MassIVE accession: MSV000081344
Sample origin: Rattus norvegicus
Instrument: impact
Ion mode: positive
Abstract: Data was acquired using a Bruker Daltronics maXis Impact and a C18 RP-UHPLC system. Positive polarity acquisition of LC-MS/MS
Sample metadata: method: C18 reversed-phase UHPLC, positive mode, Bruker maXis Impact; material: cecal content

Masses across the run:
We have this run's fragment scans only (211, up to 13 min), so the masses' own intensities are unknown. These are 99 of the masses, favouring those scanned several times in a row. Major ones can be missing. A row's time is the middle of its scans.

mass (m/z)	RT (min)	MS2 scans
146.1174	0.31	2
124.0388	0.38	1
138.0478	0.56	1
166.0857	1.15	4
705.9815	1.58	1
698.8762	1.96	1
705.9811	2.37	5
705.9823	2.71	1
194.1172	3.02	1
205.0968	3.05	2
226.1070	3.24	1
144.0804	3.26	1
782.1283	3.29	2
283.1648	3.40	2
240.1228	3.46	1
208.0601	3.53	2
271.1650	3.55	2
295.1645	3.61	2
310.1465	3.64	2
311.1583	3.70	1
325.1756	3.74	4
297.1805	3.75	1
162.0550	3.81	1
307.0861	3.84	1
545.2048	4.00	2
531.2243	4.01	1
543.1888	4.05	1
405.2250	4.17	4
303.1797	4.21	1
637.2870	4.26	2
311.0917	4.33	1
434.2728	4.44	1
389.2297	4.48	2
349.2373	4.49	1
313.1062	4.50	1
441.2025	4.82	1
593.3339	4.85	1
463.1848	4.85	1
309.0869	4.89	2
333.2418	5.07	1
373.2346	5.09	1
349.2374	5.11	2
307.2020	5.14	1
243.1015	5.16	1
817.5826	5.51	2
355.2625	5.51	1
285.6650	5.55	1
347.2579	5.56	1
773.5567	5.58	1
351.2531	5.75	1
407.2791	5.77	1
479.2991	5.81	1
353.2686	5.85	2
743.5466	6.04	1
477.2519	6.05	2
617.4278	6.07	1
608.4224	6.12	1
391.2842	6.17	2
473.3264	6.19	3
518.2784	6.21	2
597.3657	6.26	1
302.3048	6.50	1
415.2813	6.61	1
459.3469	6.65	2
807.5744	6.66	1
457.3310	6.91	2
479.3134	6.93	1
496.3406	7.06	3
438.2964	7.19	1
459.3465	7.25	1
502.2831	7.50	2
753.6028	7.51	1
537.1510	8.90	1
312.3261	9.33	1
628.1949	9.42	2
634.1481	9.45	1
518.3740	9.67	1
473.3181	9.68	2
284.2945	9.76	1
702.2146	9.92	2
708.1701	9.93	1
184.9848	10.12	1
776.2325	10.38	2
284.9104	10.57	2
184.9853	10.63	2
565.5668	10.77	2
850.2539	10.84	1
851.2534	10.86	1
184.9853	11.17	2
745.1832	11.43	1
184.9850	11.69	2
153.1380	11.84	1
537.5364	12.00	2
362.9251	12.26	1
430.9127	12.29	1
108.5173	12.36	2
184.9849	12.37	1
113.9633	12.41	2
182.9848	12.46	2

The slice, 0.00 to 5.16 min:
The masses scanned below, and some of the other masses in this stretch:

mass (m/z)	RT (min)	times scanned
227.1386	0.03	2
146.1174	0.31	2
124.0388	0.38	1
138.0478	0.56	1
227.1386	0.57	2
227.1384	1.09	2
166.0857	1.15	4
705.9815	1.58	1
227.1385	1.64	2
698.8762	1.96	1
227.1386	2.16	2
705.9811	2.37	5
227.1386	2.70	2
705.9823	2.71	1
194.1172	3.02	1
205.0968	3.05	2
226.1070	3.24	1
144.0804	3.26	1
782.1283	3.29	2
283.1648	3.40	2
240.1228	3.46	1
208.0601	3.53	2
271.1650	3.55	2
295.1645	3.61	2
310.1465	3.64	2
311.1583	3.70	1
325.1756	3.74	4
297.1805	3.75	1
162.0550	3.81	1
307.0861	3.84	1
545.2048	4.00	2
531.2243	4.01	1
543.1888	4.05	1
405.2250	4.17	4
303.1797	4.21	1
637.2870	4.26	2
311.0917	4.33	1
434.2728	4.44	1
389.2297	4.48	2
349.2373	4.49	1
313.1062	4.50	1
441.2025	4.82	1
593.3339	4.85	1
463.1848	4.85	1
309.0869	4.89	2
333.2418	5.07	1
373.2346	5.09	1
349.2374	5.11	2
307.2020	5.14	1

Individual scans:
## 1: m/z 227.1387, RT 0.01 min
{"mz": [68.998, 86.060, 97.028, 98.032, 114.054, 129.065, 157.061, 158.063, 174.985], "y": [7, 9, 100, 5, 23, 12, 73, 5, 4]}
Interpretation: Ion C11H19N2O3+, likely [M+H]+ of C11H18N2O3; structure open. Likely class: Azolidines.
Peaks:
157.061: C6H9N2O3+ loss of C5H10
129.065: C5H9N2O2+ loss of C6H10O
114.054: C5H8NO2+ loss of C6H11NO
97.028: C5H5O2+ loss of C6H14N2O
86.060: C4H8NO+ loss of C7H11NO2
68.998: C3HO2+ loss of C8H18N2O

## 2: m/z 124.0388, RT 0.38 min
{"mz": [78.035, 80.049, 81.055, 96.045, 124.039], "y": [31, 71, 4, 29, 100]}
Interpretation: Likely nicotinic acid, O=C(O)c1cccnc1 (C6H5NO2, [M+H]+). Likely class: Pyridines and derivatives.
Peaks:
124.039: C6H6NO2+ precursor
96.045: C5H6NO+ loss of CO
80.049: C5H6N+ loss of CO2
78.035: C5H4N+ loss of CH2O2
Ranked candidates for C6H5NO2 [M+H]+:
nicotinic acid, O=C(O)c1cccnc1: 0.89
something else: 0.11

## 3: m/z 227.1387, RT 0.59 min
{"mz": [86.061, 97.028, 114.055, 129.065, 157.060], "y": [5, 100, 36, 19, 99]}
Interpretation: Ion C11H19N2O3+, likely [M+H]+ of C11H18N2O3; structure open. Likely class: Azolidines.
Peaks:
157.060: C6H9N2O3+ loss of C5H10
129.065: C5H9N2O2+ loss of C6H10O
114.055: C5H8NO2+ loss of C6H11NO
97.028: C5H5O2+ loss of C6H14N2O

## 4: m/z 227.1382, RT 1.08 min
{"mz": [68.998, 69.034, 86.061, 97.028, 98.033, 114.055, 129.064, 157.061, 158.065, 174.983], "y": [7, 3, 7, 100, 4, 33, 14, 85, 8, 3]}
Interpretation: Ion C11H19N2O3+, likely [M+H]+ of C11H18N2O3; structure open.
Peaks:
157.061: C6H9N2O3+ loss of C5H10
114.055: C5H8NO2+ loss of C6H11NO
97.028: C5H5O2+ loss of C6H14N2O
68.998: C3HO2+ loss of C8H18N2O

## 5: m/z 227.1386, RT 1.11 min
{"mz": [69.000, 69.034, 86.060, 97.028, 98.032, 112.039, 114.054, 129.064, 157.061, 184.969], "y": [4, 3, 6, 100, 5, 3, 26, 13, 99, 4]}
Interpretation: Ion C11H19N2O3+, likely [M+H]+ of C11H18N2O3; structure open.
Peaks:
157.061: C6H9N2O3+ loss of C5H10
114.054: C5H8NO2+ loss of C6H11NO
97.028: C5H5O2+ loss of C6H14N2O
86.060: C4H8NO+ loss of C7H11NO2

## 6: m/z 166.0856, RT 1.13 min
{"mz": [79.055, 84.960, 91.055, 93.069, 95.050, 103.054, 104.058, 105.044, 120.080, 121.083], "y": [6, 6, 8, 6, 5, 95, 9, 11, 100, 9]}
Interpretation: Level 2: Phenylalanine | C9H11NO2 | [M+H]+ | c1ccccc1CC(N)C(=O)O.
Peaks:
120.080: C8H10N+ phenylalanine immonium
103.054: C8H7+ loss of CH5NO2
95.050: C6H7O+ loss of C3H5NO
93.069: C7H9+ from *Cc1ccccc1
91.055: C7H7+ benzyl/tropylium

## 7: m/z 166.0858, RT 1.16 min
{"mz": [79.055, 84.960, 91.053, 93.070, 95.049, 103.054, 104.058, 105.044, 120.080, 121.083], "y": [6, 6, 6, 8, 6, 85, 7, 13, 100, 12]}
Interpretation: Level 2: Phenylalanine | C9H11NO2 | [M+H]+ | NC(Cc1ccccc1)C(=O)O.
Peaks:
120.080: C8H10N+ phenylalanine immonium
103.054: C8H7+ loss of CH5NO2
95.049: C6H7O+ loss of C3H5NO
93.070: C7H9+ from *Cc1ccccc1
91.053: C7H7+ benzyl/tropylium

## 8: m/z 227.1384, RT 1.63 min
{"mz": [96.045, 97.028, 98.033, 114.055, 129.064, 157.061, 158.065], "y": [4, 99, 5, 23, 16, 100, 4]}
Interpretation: Ion C11H19N2O3+, likely [M+H]+ of C11H18N2O3; structure open. Likely class: Azolidines.
Peaks:
157.061: C6H9N2O3+ loss of C5H10
114.055: C5H8NO2+ loss of C6H11NO
97.028: C5H5O2+ loss of C6H14N2O
96.045: C5H6NO+ loss of C6H13NO2

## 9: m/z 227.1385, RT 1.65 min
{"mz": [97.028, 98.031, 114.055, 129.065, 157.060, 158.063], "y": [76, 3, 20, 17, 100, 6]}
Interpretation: Ion C11H19N2O3+, likely [M+H]+ of C11H18N2O3; structure open. Likely class: Azolidines.
Peaks:
157.060: C6H9N2O3+ loss of C5H10
129.065: C5H9N2O2+ loss of C6H10O
114.055: C5H8NO2+ loss of C6H11NO
97.028: C5H5O2+ loss of C6H14N2O

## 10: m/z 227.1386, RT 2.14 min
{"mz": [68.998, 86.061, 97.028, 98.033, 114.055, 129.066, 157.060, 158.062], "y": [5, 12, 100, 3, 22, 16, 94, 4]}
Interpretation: Ion C11H19N2O3+, likely [M+H]+ of C11H18N2O3; structure open. Likely class: Azolidines.
Peaks:
157.060: C6H9N2O3+ loss of C5H10
129.066: C5H9N2O2+ loss of C6H10O
114.055: C5H8NO2+ loss of C6H11NO
97.028: C5H5O2+ loss of C6H14N2O
68.998: C3HO2+ loss of C8H18N2O

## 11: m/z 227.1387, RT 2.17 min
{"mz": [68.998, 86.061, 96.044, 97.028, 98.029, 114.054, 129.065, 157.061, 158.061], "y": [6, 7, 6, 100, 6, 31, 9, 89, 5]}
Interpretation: Ion C11H19N2O3+, likely [M+H]+ of C11H18N2O3; structure open.
Peaks:
157.061: C6H9N2O3+ loss of C5H10
129.065: C5H9N2O2+ loss of C6H10O
97.028: C5H5O2+ loss of C6H14N2O
96.044: C5H6NO+ loss of C6H13NO2
86.061: C4H8NO+ loss of C7H11NO2
68.998: C3HO2+ loss of C8H18N2O

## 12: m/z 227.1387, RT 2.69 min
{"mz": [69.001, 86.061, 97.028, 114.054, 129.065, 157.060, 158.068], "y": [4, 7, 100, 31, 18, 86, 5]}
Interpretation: Ion C11H19N2O3+, likely [M+H]+ of C11H18N2O3; structure open. Likely class: Azolidines.
Peaks:
157.060: C6H9N2O3+ loss of C5H10
129.065: C5H9N2O2+ loss of C6H10O
114.054: C5H8NO2+ loss of C6H11NO
97.028: C5H5O2+ loss of C6H14N2O
86.061: C4H8NO+ loss of C7H11NO2

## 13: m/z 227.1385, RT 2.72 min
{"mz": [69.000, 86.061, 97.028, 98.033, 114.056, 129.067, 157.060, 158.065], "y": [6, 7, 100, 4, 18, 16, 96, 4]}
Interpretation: Ion C11H19N2O3+, likely [M+H]+ of C11H18N2O3; structure open.
Peaks:
157.060: C6H9N2O3+ loss of C5H10
97.028: C5H5O2+ loss of C6H14N2O

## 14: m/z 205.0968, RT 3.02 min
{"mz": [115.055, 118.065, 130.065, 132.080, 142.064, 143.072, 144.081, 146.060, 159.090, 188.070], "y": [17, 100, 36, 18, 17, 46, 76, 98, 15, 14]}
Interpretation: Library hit: Tryptophan; C11H12N2O2; [M+H]+; c1(CC(N)C(=O)O)c[nH]c2ccccc12.
Peaks:
188.070: C11H10NO2+ loss of NH3
146.060: C9H8NO+ loss of C2H5NO
144.081: C10H10N+ loss of CH3NO2
143.072: C10H9N+•
142.064: C10H8N+ loss of CH5NO2
130.065: C9H8N+ indolylmethyl (quinolinium)
118.065: C8H8N+ from *c1c[nH]c2ccccc12
115.055: C9H7+ loss of C2H6N2O2

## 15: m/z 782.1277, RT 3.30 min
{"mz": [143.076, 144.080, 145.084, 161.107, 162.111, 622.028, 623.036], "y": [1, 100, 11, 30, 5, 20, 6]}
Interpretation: Small ions: 161.107 C10H13N2+, 144.080 C10H10N+. Formula: undetermined. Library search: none.

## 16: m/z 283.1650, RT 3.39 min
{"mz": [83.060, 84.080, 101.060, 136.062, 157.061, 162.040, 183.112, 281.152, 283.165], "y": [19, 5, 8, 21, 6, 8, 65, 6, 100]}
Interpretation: Tentative composition C14H23N2O4+. Another ion of the same compound would help confirm this.
Peaks:
283.165: C14H23N2O4+ precursor
183.112: C9H15N2O2+ loss of C5H8O2
157.061: C6H9N2O3+ loss of C8H14O
101.060: C5H9O2+ loss of C9H14N2O2
83.060: C4H7N2+

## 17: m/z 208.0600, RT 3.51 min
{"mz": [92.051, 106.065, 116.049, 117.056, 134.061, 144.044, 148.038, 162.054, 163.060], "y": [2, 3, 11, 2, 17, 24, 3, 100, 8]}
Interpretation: Ion C10H10NO4+, likely [M+H]+ of C10H9NO4; structure open. Likely class: Indoles and derivatives.
Peaks:
162.054: C9H8NO2+ loss of CH2O2
144.044: C9H6NO+ loss of CH2O2 + H2O
116.049: C8H6N+ loss of C2H4O4
Ranked candidates for C10H9NO4 [M+H]+:
2-(7-hydroxy-2-oxo-1,3-dihydroindol-3-yl)acetic acid, O=C(O)CC1C(=O)Nc2c(O)cccc21: 0.14
2-(6-hydroxy-2-oxo-1,3-dihydroindol-3-yl)acetic acid, O=C(O)CC1C(=O)Nc2cc(O)ccc21: 0.05
2-(5-hydroxy-2-oxo-1,3-dihydroindol-3-yl)acetic acid, O=C(O)CC1C(=O)Nc2ccc(O)cc21 (in silico): 0.03
something else: 0.78

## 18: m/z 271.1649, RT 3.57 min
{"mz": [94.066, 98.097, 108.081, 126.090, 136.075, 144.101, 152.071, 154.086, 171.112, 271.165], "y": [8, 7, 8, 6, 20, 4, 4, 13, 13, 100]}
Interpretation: Ion C13H23N2O4+, likely [M+H]+ of C13H22N2O4; structure open.
Peaks:
271.165: C13H23N2O4+ precursor
171.112: C8H15N2O2+ loss of C5H8O2
154.086: C8H12NO2+ loss of C5H11NO2
152.071: C8H10NO2+ loss of C5H13NO2
144.101: C7H14NO2+ loss of C6H9NO2
136.075: C8H10NO+ loss of C5H13NO3
126.090: C7H12NO+ loss of C6H11NO3
108.081: C7H10N+ loss of C6H13NO4
98.097: C6H12N+ loss of C7H11NO4
94.066: C6H8N+ loss of C7H15NO4
Ranked candidates for C13H22N2O4 [M+H]+:
O=C(O)CCCCN=CCC=NCCCCC(=O)O (in silico): 0.10
something else: 0.90

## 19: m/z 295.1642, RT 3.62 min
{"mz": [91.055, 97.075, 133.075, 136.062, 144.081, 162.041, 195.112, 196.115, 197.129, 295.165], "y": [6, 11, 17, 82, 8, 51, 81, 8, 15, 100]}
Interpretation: The ion is C15H23N2O4+. This scan alone may not settle the call.

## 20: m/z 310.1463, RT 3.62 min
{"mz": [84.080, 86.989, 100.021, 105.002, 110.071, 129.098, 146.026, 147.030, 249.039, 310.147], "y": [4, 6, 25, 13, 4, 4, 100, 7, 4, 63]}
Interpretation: Tentative composition C16H24NO3S+. This scan alone may not settle the call.
Peaks:
310.147: C16H24NO3S+ precursor
146.026: C5H8NO2S+ loss of C11H16O
100.021: C4H6NS+
86.989: C3H3OS+
84.080: C5H10N+
Ranked candidates for C16H23NO3S [M+H]+:
CCC(C)(C)c1ccc(OCC2NC(C(=O)O)CS2)cc1: 0.21
Cc1ccc(C(C)(C)C)c(OCC2NC(C(=O)O)CS2)c1: 0.04
something else: 0.75

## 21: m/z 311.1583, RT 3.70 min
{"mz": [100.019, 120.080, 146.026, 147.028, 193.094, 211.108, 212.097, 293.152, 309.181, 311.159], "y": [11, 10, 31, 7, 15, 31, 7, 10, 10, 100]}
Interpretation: Formula: undetermined. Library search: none.

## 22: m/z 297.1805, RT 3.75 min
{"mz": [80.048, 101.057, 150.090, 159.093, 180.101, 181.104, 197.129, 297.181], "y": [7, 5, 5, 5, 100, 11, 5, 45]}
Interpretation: Ion C15H25N2O4+, likely [M+H]+ of C15H24N2O4; structure open. This scan alone may not settle the call.
Peaks:
297.181: C15H25N2O4+ precursor
197.129: C10H17N2O2+ loss of C5H8O2
180.101: C10H14NO2+ loss of C5H11NO2
150.090: C9H12NO+ loss of C6H13NO3

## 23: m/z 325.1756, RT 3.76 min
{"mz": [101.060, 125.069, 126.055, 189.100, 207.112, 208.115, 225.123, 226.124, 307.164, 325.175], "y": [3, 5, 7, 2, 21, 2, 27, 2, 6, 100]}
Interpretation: Ion C16H25N2O5+, likely [M+H]+ of C16H24N2O5; structure open. This scan alone may not settle the call.
Peaks:
325.175: C16H25N2O5+ precursor
307.164: C16H23N2O4+ loss of H2O
225.123: C11H17N2O3+ loss of C5H8O2
207.112: C11H15N2O2+ loss of C5H10O3
126.055: C6H8NO2+ loss of C10H17NO3
101.060: C5H9O2+

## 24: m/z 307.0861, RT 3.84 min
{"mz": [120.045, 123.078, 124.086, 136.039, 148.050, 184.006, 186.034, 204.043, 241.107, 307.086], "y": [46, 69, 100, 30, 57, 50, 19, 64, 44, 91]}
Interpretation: Likely Cc1cc(C)nc(NS(=O)(=O)c2ccc(NC=O)cc2)n1 (C13H14N4O3S, [M+H]+).
Peaks:
307.086: C13H15N4O3S+ precursor
184.006: C7H6NO3S+ from *S(=O)(=O)c1ccc(NC=O)cc1
148.050: C7H6N3O+ loss of C6H9NO2S
136.039: C7H6NO2+ loss of C6H9N3OS
124.086: C6H10N3+ from *Nc1nc(C)cc(C)n1
123.078: C6H9N3+•
120.045: C7H6NO+ from *c1ccc(NC=O)cc1
Ranked candidates for C13H14N4O3S [M+H]+:
Cc1cc(C)nc(NS(=O)(=O)c2ccc(NC=O)cc2)n1: 0.72
something else: 0.28

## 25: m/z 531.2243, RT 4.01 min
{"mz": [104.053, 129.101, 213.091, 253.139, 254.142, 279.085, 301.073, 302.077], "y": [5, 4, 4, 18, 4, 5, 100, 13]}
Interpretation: Ranked ion formulas (unconfirmed): C24H36N4NaO6S+ 0.13. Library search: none.

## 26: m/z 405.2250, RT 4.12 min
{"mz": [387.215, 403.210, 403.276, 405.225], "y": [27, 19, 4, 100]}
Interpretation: The ion is C21H34NaO6+.
Peaks:
405.225: C21H34NaO6+ precursor
387.215: C21H32NaO5+ loss of H2O
Ranked candidates for C21H34O6 [M+Na]+:
Stemphyloxin I, CCC(CO)C1C(C)(O)C(=O)C2CC(C)(O)CC(C)C2C1(C)C(=O)C=CO: 0.22
something else: 0.78

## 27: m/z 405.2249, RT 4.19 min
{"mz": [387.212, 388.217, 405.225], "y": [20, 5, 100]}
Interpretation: Tentative composition C21H34NaO6+.
Peaks:
405.225: C21H34NaO6+ precursor
387.212: C21H32NaO5+ loss of H2O

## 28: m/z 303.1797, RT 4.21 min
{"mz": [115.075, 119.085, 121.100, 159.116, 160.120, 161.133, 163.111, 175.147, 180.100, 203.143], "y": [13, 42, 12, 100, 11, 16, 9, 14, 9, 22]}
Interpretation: Tentative composition C15H27O6+. Another ion of the same compound would help confirm this.
Peaks:
203.143: C14H19O+
175.147: C13H19+
163.111: C11H15O+
161.133: C12H17+
159.116: C12H15+
121.100: C9H13+ loss of C6H14O6
119.085: C9H11+
115.075: C6H11O2+ loss of C9H16O4

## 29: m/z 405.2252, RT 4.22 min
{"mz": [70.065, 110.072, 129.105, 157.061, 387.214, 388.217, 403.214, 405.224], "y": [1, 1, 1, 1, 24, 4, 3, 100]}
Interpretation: The ion is C21H34NaO6+. This scan alone may not settle the call.
Peaks:
405.224: C21H34NaO6+ precursor
387.214: C21H32NaO5+ loss of H2O
157.061: C9H10NaO+
Ranked candidates for C21H34O6 [M+Na]+:
Stemphyloxin I, CCC(CO)C1C(C)(O)C(=O)C2CC(C)(O)CC(C)C2C1(C)C(=O)C=CO: 0.18
something else: 0.82

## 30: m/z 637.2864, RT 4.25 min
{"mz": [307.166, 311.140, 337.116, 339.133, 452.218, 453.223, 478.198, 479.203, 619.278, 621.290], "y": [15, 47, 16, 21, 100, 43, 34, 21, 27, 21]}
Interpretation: Ion C33H41N4O9+, likely [M+H]+ of C33H40N4O9; structure open.
Peaks:
479.203: C26H29N3O6+•
452.218: C25H30N3O5+ loss of C8H11NO4
339.133: C19H19N2O4+
311.140: C21H17N3+•
307.166: C19H21N3O+•
Ranked candidates for C33H40N4O9 [M+H]+:
CC1=C(CCC(=O)O)C(=Cc2[nH]c(CC3NC(=O)C(C(O)CO)=C3C)c(C)c2CCC(=O)O)N=C1C=C1NC(=O)C(C)=C1CCO (in silico): 0.06
Cc1c(C=O)[nH]c(Cc2[nH]c3c(c2C)C(=O)C(C(=O)O)C3c2[nH]c(CC3NC(=O)C(CO)C3C)c(C)c2CCC(=O)O)c1CCO (in silico): 0.04
something else: 0.90

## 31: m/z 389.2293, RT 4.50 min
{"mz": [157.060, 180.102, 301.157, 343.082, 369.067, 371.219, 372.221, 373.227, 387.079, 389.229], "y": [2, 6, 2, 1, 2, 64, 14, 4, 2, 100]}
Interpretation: Likely Arbaprostil, CCCCCC(C)(O)C=CC1C(O)CC(=O)C1CC=CCCCC(=O)O (C21H34O5, [M+Na]+).
Peaks:
389.229: C21H34NaO5+ precursor
371.219: C21H32NaO4+ loss of H2O
Ranked candidates for C21H34O5 [M+Na]+:
Arbaprostil, CCCCCC(C)(O)C=CC1C(O)CC(=O)C1CC=CCCCC(=O)O: 0.74
something else: 0.26

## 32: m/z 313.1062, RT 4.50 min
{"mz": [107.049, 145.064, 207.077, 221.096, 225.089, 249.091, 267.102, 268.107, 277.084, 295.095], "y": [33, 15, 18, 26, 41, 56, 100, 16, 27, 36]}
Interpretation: Ion C18H17O5+, likely [M+H]+ of C18H16O5; structure open.

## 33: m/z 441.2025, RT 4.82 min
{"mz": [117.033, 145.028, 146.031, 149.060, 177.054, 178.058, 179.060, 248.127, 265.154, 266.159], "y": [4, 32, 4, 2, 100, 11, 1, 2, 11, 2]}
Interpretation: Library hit: Diferuloyl putrescine; C24H28N2O6; [M+H]+; COc1cc(C=CC(=O)NCCCCNC(=O)C=Cc2ccc(O)c(OC)c2)ccc1O.
Peaks:
265.154: C14H21N2O3+ from *NCCCCNC(=O)C=Cc1ccc(O)c(OC)c1
248.127: C14H18NO3+ from *CCCCNC(=O)C=Cc1ccc(O)c(OC)c1
177.054: C10H9O3+ feruloyl acylium
149.060: C9H9O2+ from *C=Cc1ccc(O)c(OC)c1
145.028: C9H5O2+
117.033: C8H5O+

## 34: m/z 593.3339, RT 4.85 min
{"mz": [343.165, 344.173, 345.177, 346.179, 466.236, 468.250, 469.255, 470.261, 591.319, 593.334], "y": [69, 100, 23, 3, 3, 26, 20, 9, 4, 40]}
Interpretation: Ion C33H45N4O6+, likely [M+H]+ of C33H44N4O6; structure open.
Peaks:
593.334: C33H45N4O6+ precursor
469.255: C26H35N3O5+•
344.173: C19H24N2O4+•
343.165: C19H23N2O4+
Ranked candidates for C33H44N4O6 [M+H]+:
CCC1=C(C)C(=O)NC1CC1=NC(=Cc2[nH]c(CC3NC(=O)C(CC)C3C)c(C)c2CCC(=O)O)C(CCC(=O)O)=C1C (in silico): 0.12
CCC=C(C)C(Cc1[nH]c(C=C2N=C(CC3NC(=O)C(C)=C3CC)C(C)=C2CCC(=O)O)c(CCC(=O)O)c1C)NC=O: 0.04
something else: 0.84

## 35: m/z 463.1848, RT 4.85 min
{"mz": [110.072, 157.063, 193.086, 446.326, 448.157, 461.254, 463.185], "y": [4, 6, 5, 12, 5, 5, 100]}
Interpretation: Comes out with scan 33, and the two masses fit one molecule, C24H28N2O6, as [M+H]+ there and [M+Na]+ here. That would make the ion C24H28N2NaO6+.

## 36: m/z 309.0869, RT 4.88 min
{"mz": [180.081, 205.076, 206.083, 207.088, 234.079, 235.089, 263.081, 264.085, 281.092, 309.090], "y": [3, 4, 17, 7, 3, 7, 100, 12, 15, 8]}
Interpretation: Likely Flazin, O=C(O)c1cc2c([nH]c3ccccc32)c(-c2ccc(CO)o2)n1 (C17H12N2O4, [M+H]+).
Peaks:
309.090: C17H13N2O4+ precursor
281.092: C16H13N2O3+ loss of CO
263.081: C16H11N2O2+ loss of CH2O2
206.083: C14H10N2+•
205.076: C14H9N2+ loss of C3H4O4
Ranked candidates for C17H12N2O4 [M+H]+:
Flazin, O=C(O)c1cc2c([nH]c3ccccc32)c(-c2ccc(CO)o2)n1: 0.81
something else: 0.19

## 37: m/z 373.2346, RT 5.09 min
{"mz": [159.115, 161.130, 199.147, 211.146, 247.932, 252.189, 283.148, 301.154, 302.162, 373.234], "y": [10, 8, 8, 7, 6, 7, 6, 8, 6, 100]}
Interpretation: Ion C21H34NaO4+, likely [M+Na]+ of C21H34O4; structure open.

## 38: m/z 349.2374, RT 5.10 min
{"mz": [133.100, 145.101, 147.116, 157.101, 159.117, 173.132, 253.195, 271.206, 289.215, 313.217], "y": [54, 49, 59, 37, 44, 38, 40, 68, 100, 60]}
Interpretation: Likely CC(=O)C1(O)CCC2C3CCC4CC(O)CCC4(C)C3C(=O)CC21C (C21H32O4, [M+H]+).
Peaks:
289.215: C19H29O2+ loss of C2H4O2
253.195: C19H25+
173.132: C13H17+ loss of C8H16O4
159.117: C12H15+ loss of C9H18O4
157.101: C12H13+ loss of C9H20O4
147.116: C11H15+
145.101: C11H13+
133.100: C10H13+
Ranked candidates for C21H32O4 [M+H]+:
CC(=O)C1(O)CCC2C3CCC4CC(O)CCC4(C)C3C(=O)CC21C: 0.71
CC(=O)C1(O)CCC2C3CC(=O)C4CC(O)CCC4(C)C3CCC21C: 0.07
something else: 0.22

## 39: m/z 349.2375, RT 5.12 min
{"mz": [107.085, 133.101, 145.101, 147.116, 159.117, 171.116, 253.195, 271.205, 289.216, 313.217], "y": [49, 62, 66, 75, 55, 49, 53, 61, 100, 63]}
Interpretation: The ion is C21H33O4+.
Peaks:
289.216: C19H29O2+ loss of C2H4O2
271.205: C19H27O+ loss of C2H6O3
253.195: C19H25+
171.116: C13H15+ loss of C8H18O4
159.117: C12H15+ loss of C9H18O4
147.116: C11H15+
145.101: C11H13+
133.101: C10H13+
107.085: C8H11+

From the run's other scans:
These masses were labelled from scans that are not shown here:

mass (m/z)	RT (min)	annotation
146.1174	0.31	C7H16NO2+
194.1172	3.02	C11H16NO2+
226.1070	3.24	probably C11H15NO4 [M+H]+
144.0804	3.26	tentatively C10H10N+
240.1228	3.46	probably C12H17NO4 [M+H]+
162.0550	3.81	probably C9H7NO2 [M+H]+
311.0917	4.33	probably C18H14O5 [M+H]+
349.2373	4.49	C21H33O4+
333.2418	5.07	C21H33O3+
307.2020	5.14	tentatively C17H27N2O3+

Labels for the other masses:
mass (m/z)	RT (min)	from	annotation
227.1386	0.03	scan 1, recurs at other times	probably C11H18N2O3 [M+H]+ (perhaps background, or a peak's tail)
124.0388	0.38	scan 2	likely nicotinic acid, C6H5NO2 [M+H]+
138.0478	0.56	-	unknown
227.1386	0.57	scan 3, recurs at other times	probably C11H18N2O3 [M+H]+ (perhaps background, or a peak's tail)
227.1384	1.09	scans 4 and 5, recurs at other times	probably C11H18N2O3 [M+H]+ (perhaps background, or a peak's tail)
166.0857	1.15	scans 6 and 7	putatively Phenylalanine, C9H11NO2 [M+H]+
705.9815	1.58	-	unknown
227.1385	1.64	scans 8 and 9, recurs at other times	probably C11H18N2O3 [M+H]+ (perhaps background, or a peak's tail)
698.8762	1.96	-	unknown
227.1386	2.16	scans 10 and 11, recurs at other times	probably C11H18N2O3 [M+H]+ (perhaps background, or a peak's tail)
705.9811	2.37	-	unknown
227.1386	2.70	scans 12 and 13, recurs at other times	probably C11H18N2O3 [M+H]+ (perhaps background, or a peak's tail)
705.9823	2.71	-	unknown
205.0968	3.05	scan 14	putatively Tryptophan, C11H12N2O2 [M+H]+
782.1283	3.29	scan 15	unknown
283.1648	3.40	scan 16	tentatively C14H23N2O4+
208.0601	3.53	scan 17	probably C10H9NO4 [M+H]+
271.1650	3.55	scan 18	probably C13H22N2O4 [M+H]+
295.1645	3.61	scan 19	probably C15H23N2O4+
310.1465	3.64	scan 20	tentatively C16H24NO3S+
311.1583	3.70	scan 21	unknown
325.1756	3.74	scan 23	probably C16H24N2O5 [M+H]+
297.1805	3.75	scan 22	probably C15H24N2O4 [M+H]+
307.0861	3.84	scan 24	likely Cc1cc(C)nc(NS(=O)(=O)c2ccc(NC=O)cc2)n1, C13H14N4O3S [M+H]+
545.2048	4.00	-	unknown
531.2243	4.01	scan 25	unknown
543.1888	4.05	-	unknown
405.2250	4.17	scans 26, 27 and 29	C21H34NaO6+
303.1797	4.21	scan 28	tentatively C15H27O6+
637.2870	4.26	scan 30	probably C33H40N4O9 [M+H]+
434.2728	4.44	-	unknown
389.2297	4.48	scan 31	likely Arbaprostil, C21H34O5 [M+Na]+
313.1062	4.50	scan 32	probably C18H16O5 [M+H]+
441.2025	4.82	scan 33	putatively Diferuloyl putrescine, C24H28N2O6 [M+H]+
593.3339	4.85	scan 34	probably C33H44N4O6 [M+H]+
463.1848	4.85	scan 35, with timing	probably [M+Na]+ of the molecule that gives 441.2025 (putatively Diferuloyl putrescine)
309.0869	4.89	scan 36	likely Flazin, C17H12N2O4 [M+H]+
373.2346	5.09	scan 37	probably C21H34O4 [M+Na]+
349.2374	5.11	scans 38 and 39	likely CC(=O)C1(O)CCC2C3CCC4CC(O)CCC4(C)C3C(=O)CC21C, C21H32O4 [M+H]+

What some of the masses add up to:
- At 4.82 min, 2 masses probably come from one molecule, putatively Diferuloyl putrescine (C24H28N2O6): 441.2025 [M+H]+ and 463.1848 [M+Na]+.